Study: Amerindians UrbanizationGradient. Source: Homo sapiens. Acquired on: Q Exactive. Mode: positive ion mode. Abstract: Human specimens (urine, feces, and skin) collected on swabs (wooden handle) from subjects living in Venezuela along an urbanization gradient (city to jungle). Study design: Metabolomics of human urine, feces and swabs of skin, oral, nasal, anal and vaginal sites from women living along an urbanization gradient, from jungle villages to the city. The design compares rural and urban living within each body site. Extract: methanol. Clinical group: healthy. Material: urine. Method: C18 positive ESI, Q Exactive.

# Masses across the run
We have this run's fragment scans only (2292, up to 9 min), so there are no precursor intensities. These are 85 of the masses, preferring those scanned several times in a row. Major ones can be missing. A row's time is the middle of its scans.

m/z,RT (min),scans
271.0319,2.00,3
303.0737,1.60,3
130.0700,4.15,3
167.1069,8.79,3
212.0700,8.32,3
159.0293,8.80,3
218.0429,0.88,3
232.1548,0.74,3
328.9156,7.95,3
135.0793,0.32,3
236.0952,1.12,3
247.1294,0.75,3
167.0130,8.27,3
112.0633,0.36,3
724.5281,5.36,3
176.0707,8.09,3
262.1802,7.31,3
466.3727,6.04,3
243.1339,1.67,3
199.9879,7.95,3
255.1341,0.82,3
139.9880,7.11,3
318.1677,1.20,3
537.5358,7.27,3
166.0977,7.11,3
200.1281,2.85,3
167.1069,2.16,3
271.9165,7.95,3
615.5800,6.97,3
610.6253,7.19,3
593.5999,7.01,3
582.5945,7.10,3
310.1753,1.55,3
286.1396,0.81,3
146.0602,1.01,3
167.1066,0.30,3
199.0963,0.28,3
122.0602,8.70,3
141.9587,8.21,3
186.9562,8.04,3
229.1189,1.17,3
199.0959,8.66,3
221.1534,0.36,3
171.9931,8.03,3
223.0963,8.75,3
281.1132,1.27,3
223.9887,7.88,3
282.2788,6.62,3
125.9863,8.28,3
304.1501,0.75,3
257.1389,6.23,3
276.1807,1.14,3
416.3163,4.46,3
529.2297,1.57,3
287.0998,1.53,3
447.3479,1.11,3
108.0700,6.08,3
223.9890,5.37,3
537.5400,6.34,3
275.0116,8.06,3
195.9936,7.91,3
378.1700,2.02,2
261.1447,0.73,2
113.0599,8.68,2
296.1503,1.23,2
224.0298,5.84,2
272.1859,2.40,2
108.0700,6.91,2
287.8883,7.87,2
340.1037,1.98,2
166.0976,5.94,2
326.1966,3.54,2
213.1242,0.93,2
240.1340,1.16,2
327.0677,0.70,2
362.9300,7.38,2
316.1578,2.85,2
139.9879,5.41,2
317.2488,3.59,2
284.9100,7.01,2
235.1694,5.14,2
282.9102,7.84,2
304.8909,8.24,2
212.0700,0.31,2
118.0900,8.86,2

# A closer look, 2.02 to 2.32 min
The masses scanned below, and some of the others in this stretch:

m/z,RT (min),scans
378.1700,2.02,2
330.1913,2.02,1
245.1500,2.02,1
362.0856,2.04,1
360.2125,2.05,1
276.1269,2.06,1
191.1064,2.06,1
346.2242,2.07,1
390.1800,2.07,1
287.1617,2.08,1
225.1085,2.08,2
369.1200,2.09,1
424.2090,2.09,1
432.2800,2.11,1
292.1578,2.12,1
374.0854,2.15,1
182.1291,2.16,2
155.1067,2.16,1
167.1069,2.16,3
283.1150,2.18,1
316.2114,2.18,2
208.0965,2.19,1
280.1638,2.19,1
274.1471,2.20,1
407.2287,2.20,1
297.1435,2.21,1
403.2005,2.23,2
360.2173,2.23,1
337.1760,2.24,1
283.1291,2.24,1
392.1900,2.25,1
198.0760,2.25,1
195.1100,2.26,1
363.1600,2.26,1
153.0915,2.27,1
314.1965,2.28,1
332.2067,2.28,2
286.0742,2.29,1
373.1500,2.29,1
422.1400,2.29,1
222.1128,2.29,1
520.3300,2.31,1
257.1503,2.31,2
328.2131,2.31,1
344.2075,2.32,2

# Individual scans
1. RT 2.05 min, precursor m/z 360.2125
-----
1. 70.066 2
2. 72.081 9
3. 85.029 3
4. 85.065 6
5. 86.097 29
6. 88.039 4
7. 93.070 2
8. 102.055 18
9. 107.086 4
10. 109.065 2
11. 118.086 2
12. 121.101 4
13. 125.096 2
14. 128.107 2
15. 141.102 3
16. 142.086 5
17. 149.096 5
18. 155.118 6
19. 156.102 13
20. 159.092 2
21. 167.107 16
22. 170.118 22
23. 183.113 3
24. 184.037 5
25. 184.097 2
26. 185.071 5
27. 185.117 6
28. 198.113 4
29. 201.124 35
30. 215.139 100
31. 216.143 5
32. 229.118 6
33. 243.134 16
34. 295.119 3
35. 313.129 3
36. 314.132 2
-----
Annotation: Ion C16H30N3O6+, likely [M+H]+ of C16H29N3O6; structure open.
Peak assignments: m/z 72.081 C4H10N+; m/z 85.065 C5H9O+; m/z 86.097 C5H12N+; m/z 102.055 C4H8NO2+; m/z 142.086 C7H12NO2+; m/z 149.096 C10H13O+; m/z 155.118 C8H15N2O+; m/z 156.102 C8H14NO2+; m/z 167.107 C10H15O2+; m/z 170.118 C9H16NO2+; m/z 185.071 C11H9N2O+; m/z 185.117 C10H17O3+; m/z 201.124 C9H17N2O3+; m/z 215.139 C10H19N2O3+; m/z 229.118 C10H17N2O4+; m/z 243.134 C11H19N2O4+

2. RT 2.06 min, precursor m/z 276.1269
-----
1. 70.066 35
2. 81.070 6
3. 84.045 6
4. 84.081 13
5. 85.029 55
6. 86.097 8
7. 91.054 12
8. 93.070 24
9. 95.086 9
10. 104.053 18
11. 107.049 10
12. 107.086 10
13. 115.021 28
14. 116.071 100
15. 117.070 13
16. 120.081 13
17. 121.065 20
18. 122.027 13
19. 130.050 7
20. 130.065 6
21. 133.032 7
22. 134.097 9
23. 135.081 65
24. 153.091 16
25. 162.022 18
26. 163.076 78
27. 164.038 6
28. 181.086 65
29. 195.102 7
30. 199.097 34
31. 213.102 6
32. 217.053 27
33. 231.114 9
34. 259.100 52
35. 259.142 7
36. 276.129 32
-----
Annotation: Composition C12H22NO4S+; not identified further. This scan alone may not settle the call.
Peak assignments: m/z 81.070 C6H9+; m/z 85.029 C4H5O2+; m/z 91.054 C7H7+; m/z 93.070 C7H9+; m/z 95.086 C7H11+; m/z 107.049 C7H7O+; m/z 107.086 C8H11+; m/z 115.021 C5H7OS+; m/z 117.070 C9H9+; m/z 121.065 C8H9O+; m/z 133.032 C5H9O2S+; m/z 135.081 C9H11O+; m/z 153.091 C9H13O2+; m/z 162.022 C5H8NO3S+; m/z 163.076 C10H11O2+; m/z 164.038 C5H10NO3S+; m/z 181.086 C10H13O3+; m/z 195.102 C11H15O3+; m/z 199.097 C10H15O4+ (loss of C2H7NS); m/z 217.053 C9H13O4S+ (loss of C3H9N); m/z 259.100 C12H19O4S+ (loss of NH3); m/z 276.129 precursor

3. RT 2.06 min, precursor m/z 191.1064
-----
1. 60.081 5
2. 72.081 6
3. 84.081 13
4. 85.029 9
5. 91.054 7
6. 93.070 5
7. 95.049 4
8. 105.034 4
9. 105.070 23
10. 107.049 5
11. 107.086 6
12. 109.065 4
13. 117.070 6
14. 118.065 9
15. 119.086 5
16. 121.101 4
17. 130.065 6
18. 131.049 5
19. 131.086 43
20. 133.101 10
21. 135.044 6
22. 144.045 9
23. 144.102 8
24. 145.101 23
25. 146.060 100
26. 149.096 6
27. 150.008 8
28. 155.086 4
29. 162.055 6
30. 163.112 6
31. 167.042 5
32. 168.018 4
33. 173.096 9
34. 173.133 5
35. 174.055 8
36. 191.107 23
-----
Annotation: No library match. Formula: undetermined. Precursor loses CH2O2 to 145.101, C2H4O2 to 131.086. By mass alone: 163.112 C11H15O+, 149.096 C10H13O+, 145.101 C11H13+, 133.101 C10H13+, 131.086 C10H11+, 130.065 C9H8N+, 118.065 C8H8N+, 117.070 C9H9+, 107.086 C8H11+, 105.070 C8H9+, 91.054 C7H7+, 85.029 C4H5O2+, 84.081 C5H10N+, 72.081 C4H10N+.

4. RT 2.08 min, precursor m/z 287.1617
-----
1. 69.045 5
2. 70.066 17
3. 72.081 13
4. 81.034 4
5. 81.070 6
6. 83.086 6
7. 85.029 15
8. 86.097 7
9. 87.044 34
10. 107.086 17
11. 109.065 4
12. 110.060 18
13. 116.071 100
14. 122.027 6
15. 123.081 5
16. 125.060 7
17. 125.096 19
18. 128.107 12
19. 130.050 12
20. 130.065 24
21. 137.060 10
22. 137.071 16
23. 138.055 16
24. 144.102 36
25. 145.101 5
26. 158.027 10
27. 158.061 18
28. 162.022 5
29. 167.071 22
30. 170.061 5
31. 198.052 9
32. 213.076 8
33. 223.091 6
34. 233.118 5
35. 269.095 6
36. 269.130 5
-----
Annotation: Best ion formula, uncertain: C13H23N2O5+. This scan alone may not settle the call.
Peak assignments: m/z 69.045 C3H5N2+; m/z 70.066 C4H8N+; m/z 72.081 C4H10N+; m/z 81.034 C5H5O+; m/z 81.070 C6H9+; m/z 83.086 C6H11+; m/z 85.029 C4H5O2+; m/z 86.097 C5H12N+; m/z 87.044 C4H7O2+; m/z 107.086 C8H11+; m/z 109.065 C7H9O+; m/z 110.060 C6H8NO+; m/z 116.071 C5H10NO2+; m/z 123.081 C8H11O+; m/z 125.060 C7H9O2+; m/z 125.096 C8H13O+; m/z 128.107 C7H14NO+; m/z 130.050 C5H8NO3+; m/z 130.065 C9H8N+; m/z 137.060 C8H9O2+; m/z 137.071 C7H9N2O+; m/z 138.055 C7H8NO2+; m/z 144.102 C7H14NO2+; m/z 145.101 C11H13+; m/z 158.061 C10H8NO+; m/z 167.071 C9H11O3+; m/z 170.061 C11H8NO+; m/z 213.076 C10H13O5+ (loss of C3H10N2)

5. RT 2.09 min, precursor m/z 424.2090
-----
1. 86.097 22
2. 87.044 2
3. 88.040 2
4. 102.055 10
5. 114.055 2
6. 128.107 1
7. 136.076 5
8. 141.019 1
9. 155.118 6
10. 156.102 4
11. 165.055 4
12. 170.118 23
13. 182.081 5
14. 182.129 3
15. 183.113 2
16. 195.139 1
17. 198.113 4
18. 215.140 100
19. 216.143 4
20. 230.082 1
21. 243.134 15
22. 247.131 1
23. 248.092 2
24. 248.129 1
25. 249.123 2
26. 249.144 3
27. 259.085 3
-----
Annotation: Ion C20H30N3O7+, likely [M+H]+ of C20H29N3O7; structure open. Likely class: Polypeptides.
Peak assignments: m/z 86.097 C5H12N+; m/z 102.055 C4H8NO2+; m/z 136.076 C8H10NO+; m/z 155.118 C8H15N2O+; m/z 170.118 C9H16NO2+; m/z 182.081 C9H12NO3+; m/z 215.140 C10H19N2O3+; m/z 243.134 C11H19N2O4+

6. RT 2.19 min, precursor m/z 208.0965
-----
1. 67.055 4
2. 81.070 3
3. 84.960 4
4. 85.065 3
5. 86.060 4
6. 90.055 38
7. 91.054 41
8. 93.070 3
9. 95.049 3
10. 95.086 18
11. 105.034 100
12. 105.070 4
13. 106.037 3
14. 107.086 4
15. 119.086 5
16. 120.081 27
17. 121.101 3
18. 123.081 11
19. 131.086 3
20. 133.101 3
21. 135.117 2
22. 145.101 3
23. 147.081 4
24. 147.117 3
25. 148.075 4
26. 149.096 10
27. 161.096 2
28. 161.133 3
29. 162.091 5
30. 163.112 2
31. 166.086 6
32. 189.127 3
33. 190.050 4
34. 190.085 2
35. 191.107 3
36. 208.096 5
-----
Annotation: Ion C11H14NO3+, likely [M+H]+ of C11H13NO3; structure open.
Peak assignments: m/z 90.055 C3H8NO2+; m/z 91.054 C7H7+; m/z 95.086 C7H11+; m/z 105.034 C7H5O+; m/z 107.086 C8H11+; m/z 119.086 C9H11+ (loss of C2H3NO3); m/z 120.081 C8H10N+ (loss of C3H4O3); m/z 123.081 C8H11O+ (loss of C3H3NO2); m/z 149.096 C10H13O+ (loss of CHNO2); m/z 162.091 C10H12NO+ (loss of CH2O2); m/z 166.086 C9H12NO2+ (loss of C2H2O); m/z 208.096 precursor
Candidates for C11H13NO3 [M+H]+, with the chance of each: phenylacetylalanine, CC(NC(=O)Cc1ccccc1)C(=O)O, p=0.20; none of these, p=0.80

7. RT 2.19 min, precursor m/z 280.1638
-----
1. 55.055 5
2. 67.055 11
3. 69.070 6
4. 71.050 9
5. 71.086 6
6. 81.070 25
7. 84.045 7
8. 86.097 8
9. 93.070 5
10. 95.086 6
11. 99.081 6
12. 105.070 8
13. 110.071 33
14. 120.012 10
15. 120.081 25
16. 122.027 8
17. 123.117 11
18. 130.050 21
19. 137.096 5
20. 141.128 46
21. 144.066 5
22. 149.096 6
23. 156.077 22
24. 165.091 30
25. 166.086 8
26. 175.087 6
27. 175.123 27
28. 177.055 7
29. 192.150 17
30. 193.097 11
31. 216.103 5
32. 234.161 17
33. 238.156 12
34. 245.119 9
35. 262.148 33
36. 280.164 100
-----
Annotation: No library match. Formula: undetermined. By mass alone: 156.077 C6H10N3O2+, 149.096 C10H13O+, 144.066 C6H10NO3+, 141.128 C9H17O+, 137.096 C9H13O+, 130.050 C5H8NO3+, 123.117 C9H15+, 120.081 C8H10N+, 110.071 C5H8N3+, 99.081 C6H11O+, 95.086 C7H11+, 93.070 C7H9+, 86.097 C5H12N+, 84.045 C4H6NO+, 81.070 C6H9+, 71.086 C5H11+, 71.050 C4H7O+, 69.070 C5H9+, 67.055 C5H7+, 55.055 C4H7+. Often a marker: 120.081 (phenylalanine immonium), 110.071 (histidine immonium), 86.097 (leucine or isoleucine immonium); isomers are possible.

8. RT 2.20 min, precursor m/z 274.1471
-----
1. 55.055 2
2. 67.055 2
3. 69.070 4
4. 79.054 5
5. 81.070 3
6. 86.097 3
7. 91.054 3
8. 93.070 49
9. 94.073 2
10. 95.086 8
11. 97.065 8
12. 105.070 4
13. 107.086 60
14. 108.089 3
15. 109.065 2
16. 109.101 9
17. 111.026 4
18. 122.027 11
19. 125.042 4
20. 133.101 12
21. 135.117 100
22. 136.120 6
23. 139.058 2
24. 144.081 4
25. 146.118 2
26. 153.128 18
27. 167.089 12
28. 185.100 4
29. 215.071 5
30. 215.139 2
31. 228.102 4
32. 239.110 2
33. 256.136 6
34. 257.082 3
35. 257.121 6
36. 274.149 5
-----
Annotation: Ion C13H24NO3S+, likely [M+H]+ of C13H23NO3S; structure open.
Peak assignments: m/z 79.054 C6H7+; m/z 93.070 C7H9+; m/z 95.086 C7H11+; m/z 97.065 C6H9O+; m/z 107.086 C8H11+; m/z 109.101 C8H13+; m/z 122.027 C3H8NO2S+; m/z 125.042 C7H9S+; m/z 133.101 C10H13+; m/z 135.117 C10H15+; m/z 144.081 C10H10N+; m/z 153.128 C10H17O+; m/z 167.089 C10H15S+; m/z 256.136 C13H22NO2S+ (loss of H2O); m/z 257.121 C13H21O3S+ (loss of NH3); m/z 274.149 precursor
Candidates for C13H23NO3S [M+H]+, with the chance of each: CC1(O)CC2C(CC1SCC(N)C(=O)O)C2(C)C, p=0.06; CC1CCC(C(C)(C)SCC(N)C(=O)O)C(=O)C1, p=0.05; none of these, p=0.89

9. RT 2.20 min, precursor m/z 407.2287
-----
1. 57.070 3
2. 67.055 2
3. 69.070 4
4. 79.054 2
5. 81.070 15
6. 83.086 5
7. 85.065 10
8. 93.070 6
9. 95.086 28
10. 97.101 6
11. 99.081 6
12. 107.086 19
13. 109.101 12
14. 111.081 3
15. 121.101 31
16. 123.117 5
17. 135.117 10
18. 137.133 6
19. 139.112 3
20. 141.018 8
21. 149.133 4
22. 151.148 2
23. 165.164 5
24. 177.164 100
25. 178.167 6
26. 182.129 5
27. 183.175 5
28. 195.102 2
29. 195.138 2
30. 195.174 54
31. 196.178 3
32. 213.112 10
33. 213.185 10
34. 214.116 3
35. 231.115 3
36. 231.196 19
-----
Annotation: Ion C19H35O9+, likely [M+H]+ of C19H34O9; structure open.
Peak assignments: m/z 69.070 C5H9+; m/z 81.070 C6H9+; m/z 83.086 C6H11+; m/z 85.065 C5H9O+; m/z 93.070 C7H9+; m/z 95.086 C7H11+; m/z 97.101 C7H13+; m/z 99.081 C6H11O+; m/z 107.086 C8H11+; m/z 109.101 C8H13+; m/z 121.101 C9H13+; m/z 123.117 C9H15+; m/z 135.117 C10H15+; m/z 137.133 C10H17+; m/z 141.018 C6H5O4+; m/z 149.133 C11H17+; m/z 165.164 C12H21+; m/z 177.164 C13H21+; m/z 183.175 C12H23O+; m/z 195.174 C13H23O+; m/z 213.112 C11H17O4+; m/z 213.185 C13H25O2+; m/z 231.196 C13H27O3+

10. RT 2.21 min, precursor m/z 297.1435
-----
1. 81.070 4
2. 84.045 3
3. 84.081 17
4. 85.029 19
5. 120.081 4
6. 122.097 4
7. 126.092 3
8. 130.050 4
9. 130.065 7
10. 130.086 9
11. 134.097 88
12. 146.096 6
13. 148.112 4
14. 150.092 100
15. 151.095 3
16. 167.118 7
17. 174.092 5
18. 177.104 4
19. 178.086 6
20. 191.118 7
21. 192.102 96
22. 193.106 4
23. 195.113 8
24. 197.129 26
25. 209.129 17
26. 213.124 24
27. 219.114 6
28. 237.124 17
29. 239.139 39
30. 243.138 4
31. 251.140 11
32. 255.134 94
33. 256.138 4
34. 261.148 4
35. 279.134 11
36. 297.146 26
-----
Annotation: Ion C14H21N2O5+, likely [M+H]+ of C14H20N2O5; structure open. Likely class: Carboxylic acids and derivatives.
Peak assignments: m/z 84.081 C5H10N+; m/z 85.029 C4H5O2+; m/z 120.081 C8H10N+; m/z 130.065 C9H8N+; m/z 130.086 C6H12NO2+; m/z 134.097 C9H12N+; m/z 146.096 C10H12N+; m/z 150.092 C9H12NO+; m/z 167.118 C9H15N2O+; m/z 174.092 C11H12NO+; m/z 178.086 C10H12NO2+; m/z 191.118 C11H15N2O+; m/z 192.102 C11H14NO2+; m/z 195.113 C10H15N2O2+; m/z 197.129 C10H17N2O2+; m/z 209.129 C11H17N2O2+ (loss of C3H4O3); m/z 213.124 C10H17N2O3+ (loss of C4H4O2); m/z 237.124 C12H17N2O3+ (loss of C2H4O2); m/z 239.139 C12H19N2O3+ (loss of C2H2O2); m/z 251.140 C13H19N2O3+ (loss of CH2O2); m/z 255.134 C12H19N2O4+ (loss of C2H2O); m/z 279.134 C14H19N2O4+ (loss of H2O); m/z 297.146 precursor

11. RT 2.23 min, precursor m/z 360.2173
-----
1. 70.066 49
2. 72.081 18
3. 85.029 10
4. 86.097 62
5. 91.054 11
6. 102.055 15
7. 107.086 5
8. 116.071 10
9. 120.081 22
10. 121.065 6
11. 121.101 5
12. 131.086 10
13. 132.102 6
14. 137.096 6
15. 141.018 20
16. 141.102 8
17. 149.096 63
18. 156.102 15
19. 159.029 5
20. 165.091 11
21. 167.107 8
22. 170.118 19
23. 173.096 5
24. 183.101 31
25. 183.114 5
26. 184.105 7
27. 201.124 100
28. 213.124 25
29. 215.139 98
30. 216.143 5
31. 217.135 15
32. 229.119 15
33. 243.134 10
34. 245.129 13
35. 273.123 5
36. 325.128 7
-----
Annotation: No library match. Formula: undetermined. By mass alone: 170.118 C9H16NO2+, 156.102 C8H14NO2+, 149.096 C10H13O+, 141.102 C7H13N2O+, 137.096 C9H13O+, 132.102 C6H14NO2+, 131.086 C10H11+, 121.101 C9H13+, 121.065 C8H9O+, 120.081 C8H10N+, 116.071 C5H10NO2+, 102.055 C4H8NO2+, 91.054 C7H7+, 86.097 C5H12N+, 85.029 C4H5O2+, 72.081 C4H10N+, 70.066 C4H8N+. Often a marker: 120.081 (phenylalanine immonium), 86.097 (leucine or isoleucine immonium), 70.066 (proline immonium); isomers are possible.

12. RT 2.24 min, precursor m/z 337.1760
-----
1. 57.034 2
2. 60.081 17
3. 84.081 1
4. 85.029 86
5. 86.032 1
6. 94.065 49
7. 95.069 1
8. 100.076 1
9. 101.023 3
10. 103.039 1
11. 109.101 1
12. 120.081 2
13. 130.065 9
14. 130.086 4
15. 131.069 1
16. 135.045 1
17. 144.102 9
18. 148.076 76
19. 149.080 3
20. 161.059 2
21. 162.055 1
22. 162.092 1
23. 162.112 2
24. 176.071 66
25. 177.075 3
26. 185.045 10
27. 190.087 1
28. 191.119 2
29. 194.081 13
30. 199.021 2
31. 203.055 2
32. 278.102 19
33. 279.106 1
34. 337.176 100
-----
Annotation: Ion C17H25N2O5+, likely [M+H]+ of C17H24N2O5; structure open.
Peak assignments: m/z 60.081 C3H10N+; m/z 85.029 C4H5O2+; m/z 94.065 C6H8N+; m/z 130.065 C9H8N+; m/z 130.086 C6H12NO2+; m/z 144.102 C7H14NO2+; m/z 148.076 C9H10NO+; m/z 176.071 C10H10NO2+; m/z 185.045 C8H9O5+; m/z 194.081 C10H12NO3+; m/z 278.102 C14H16NO5+ (loss of C3H9N); m/z 337.176 precursor
Candidates for C17H24N2O5 [M+H]+, with the chance of each: C[N+](C)(C)CC(CC(=O)[O-])OC(=O)CCC(=O)Nc1ccccc1 (in silico), p=0.22; none of these, p=0.78

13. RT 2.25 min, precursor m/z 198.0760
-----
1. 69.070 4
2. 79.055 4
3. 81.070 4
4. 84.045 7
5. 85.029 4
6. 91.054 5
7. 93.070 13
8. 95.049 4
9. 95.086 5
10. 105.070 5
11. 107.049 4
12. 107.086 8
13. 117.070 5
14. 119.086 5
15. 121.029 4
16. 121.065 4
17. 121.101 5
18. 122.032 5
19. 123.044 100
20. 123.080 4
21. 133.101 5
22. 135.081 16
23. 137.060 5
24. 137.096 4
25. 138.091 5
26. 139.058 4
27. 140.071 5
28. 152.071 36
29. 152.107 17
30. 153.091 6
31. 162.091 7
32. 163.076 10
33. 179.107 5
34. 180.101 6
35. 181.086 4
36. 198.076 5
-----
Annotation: Ion C9H12NO4+, likely [M+H]+ of C9H11NO4; structure open.
Peak assignments: m/z 81.070 C6H9+; m/z 84.045 C4H6NO+; m/z 91.054 C7H7+; m/z 93.070 C7H9+; m/z 95.086 C7H11+; m/z 105.070 C8H9+ (loss of CH3NO4); m/z 107.086 C8H11+ (loss of CHNO4); m/z 123.044 C7H7O2+ (loss of C2H5NO2); m/z 137.060 C8H9O2+ (loss of CH3NO2); m/z 140.071 C7H10NO2+ (loss of C2H2O2); m/z 152.071 C8H10NO2+ (loss of CH2O2); m/z 198.076 precursor

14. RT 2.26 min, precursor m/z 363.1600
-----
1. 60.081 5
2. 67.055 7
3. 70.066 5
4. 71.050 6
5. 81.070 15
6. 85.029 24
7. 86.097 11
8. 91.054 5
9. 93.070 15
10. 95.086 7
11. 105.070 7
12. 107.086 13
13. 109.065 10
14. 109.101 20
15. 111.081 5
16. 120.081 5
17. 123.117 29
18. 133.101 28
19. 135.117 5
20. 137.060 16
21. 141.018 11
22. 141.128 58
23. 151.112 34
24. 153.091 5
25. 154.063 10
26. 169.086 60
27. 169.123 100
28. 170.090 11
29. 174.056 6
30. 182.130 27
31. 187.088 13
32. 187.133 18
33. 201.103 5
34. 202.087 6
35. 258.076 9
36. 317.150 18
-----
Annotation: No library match. Formula: undetermined. By mass alone: 169.123 C10H17O2+, 151.112 C10H15O+, 141.128 C9H17O+, 133.101 C10H13+, 123.117 C9H15+, 109.101 C8H13+, 109.065 C7H9O+, 107.086 C8H11+, 105.070 C8H9+, 95.086 C7H11+, 93.070 C7H9+, 91.054 C7H7+, 86.097 C5H12N+, 85.029 C4H5O2+, 81.070 C6H9+, 71.050 C4H7O+, 67.055 C5H7+. Often a marker: 85.029 (the acylcarnitine marker); isomers are possible.

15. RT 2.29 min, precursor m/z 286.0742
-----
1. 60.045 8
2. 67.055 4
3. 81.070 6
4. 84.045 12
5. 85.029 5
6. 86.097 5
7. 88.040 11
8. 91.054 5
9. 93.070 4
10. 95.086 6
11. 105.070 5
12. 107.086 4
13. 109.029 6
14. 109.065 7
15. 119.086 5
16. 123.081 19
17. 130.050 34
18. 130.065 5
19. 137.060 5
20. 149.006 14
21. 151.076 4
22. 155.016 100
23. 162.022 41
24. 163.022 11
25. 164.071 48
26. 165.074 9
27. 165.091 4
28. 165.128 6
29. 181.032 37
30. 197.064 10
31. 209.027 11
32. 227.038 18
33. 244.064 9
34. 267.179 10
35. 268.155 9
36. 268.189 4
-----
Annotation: Ion C12H16NO5S+, likely [M+H]+ of C12H15NO5S; structure open. Likely class: Carboxylic acids and derivatives.
Peak assignments: m/z 60.045 C2H6NO+; m/z 81.070 C6H9+; m/z 84.045 C4H6NO+; m/z 85.029 C4H5O2+; m/z 86.097 C5H12N+; m/z 88.040 C3H6NO2+; m/z 91.054 C7H7+; m/z 93.070 C7H9+; m/z 95.086 C7H11+; m/z 105.070 C8H9+; m/z 107.086 C8H11+; m/z 109.029 C6H5O2+; m/z 109.065 C7H9O+; m/z 119.086 C9H11+; m/z 123.081 C8H11O+; m/z 130.050 C5H8NO3+; m/z 130.065 C9H8N+; m/z 137.060 C8H9O2+; m/z 149.006 C8H5OS+; m/z 155.016 C7H7O2S+; m/z 162.022 C5H8NO3S+; m/z 163.022 C9H7OS+; m/z 164.071 C9H10NO2+; m/z 181.032 C9H9O2S+; m/z 197.064 C10H13O2S+ (loss of C2H3NO3); m/z 209.027 C10H9O3S+ (loss of C2H7NO2); m/z 227.038 C10H11O4S+ (loss of C2H5NO); m/z 244.064 C10H14NO4S+ (loss of C2H2O)

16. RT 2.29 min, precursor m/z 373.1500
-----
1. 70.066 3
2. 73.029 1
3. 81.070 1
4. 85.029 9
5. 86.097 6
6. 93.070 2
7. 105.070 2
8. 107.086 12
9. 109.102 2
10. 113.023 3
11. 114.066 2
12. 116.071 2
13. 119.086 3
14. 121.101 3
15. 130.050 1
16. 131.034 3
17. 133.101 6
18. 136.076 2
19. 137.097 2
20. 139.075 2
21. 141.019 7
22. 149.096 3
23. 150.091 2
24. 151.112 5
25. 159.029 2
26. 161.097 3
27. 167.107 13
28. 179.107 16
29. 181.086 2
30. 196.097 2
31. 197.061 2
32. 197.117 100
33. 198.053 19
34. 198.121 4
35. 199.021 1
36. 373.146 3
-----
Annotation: Ion C17H25O9+, likely [M+H]+ of C17H24O9; structure open.
Peak assignments: m/z 85.029 C4H5O2+; m/z 107.086 C8H11+; m/z 133.101 C10H13+; m/z 141.019 C6H5O4+; m/z 151.112 C10H15O+; m/z 167.107 C10H15O2+; m/z 179.107 C11H15O2+; m/z 197.117 C11H17O3+; m/z 198.053 C9H10O5+•; m/z 373.146 precursor
Candidates for C17H24O9 [M+H]+, with the chance of each: CC1(C)CC(OC2OC(C(=O)O)C(O)C(O)C2O)CC2(C)OC(=O)C=C12 (in silico), p=0.18; none of these, p=0.82

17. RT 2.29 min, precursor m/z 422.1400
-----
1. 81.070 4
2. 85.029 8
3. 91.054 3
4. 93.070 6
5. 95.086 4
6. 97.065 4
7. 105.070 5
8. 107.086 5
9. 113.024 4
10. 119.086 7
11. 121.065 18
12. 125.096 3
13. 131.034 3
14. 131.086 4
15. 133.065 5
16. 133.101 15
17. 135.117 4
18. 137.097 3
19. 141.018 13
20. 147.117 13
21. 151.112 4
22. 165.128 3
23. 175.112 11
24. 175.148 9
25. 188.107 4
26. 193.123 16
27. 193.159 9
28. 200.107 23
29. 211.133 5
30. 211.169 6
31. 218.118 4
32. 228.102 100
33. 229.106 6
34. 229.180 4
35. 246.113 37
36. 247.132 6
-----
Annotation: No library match. Tentative formulas, best first: C15H24N3O11+ 0.35; C19H24N3O6S+ 0.08. By mass alone: 147.117 C11H15+, 133.101 C10H13+, 121.065 C8H9O+, 119.086 C9H11+, 105.070 C8H9+, 93.070 C7H9+, 85.029 C4H5O2+.

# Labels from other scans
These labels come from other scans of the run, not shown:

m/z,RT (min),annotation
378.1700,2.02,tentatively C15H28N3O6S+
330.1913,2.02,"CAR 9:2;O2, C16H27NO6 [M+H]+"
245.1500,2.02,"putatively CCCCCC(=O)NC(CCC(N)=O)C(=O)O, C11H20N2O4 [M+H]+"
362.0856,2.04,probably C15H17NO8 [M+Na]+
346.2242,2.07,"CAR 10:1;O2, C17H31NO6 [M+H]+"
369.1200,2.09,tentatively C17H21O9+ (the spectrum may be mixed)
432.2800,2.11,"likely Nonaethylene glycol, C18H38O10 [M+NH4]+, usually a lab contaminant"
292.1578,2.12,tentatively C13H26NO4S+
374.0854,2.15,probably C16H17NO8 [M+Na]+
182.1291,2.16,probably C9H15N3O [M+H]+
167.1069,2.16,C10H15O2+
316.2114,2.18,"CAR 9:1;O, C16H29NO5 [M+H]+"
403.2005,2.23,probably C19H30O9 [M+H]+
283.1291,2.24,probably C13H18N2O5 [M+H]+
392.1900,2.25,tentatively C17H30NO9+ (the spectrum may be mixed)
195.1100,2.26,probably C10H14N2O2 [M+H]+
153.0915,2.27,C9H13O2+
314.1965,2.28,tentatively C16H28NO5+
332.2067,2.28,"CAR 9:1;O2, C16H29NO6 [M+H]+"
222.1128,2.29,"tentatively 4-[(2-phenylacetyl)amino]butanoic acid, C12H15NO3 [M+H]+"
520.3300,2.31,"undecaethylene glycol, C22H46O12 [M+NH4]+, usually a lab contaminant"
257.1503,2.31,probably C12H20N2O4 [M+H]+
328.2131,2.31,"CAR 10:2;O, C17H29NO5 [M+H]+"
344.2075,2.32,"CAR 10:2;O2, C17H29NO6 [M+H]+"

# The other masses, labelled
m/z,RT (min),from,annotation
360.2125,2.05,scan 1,probably C16H29N3O6 [M+H]+
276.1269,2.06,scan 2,probably C12H22NO4S+
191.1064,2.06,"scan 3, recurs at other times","unlabelled (perhaps background, or a peak's tail)"
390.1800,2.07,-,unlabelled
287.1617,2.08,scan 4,tentatively C13H23N2O5+
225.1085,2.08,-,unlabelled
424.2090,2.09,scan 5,probably C20H29N3O7 [M+H]+
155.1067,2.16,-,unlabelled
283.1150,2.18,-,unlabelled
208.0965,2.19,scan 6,probably C11H13NO3 [M+H]+
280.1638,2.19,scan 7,unlabelled
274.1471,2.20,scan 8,probably C13H23NO3S [M+H]+
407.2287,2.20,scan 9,probably C19H34O9 [M+H]+
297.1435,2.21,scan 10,probably C14H20N2O5 [M+H]+
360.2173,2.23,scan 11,unlabelled
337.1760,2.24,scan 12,probably C17H24N2O5 [M+H]+
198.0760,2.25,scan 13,probably C9H11NO4 [M+H]+
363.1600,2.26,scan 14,unlabelled
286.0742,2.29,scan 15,probably C12H15NO5S [M+H]+
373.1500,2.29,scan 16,probably C17H24O9 [M+H]+
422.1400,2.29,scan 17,unlabelled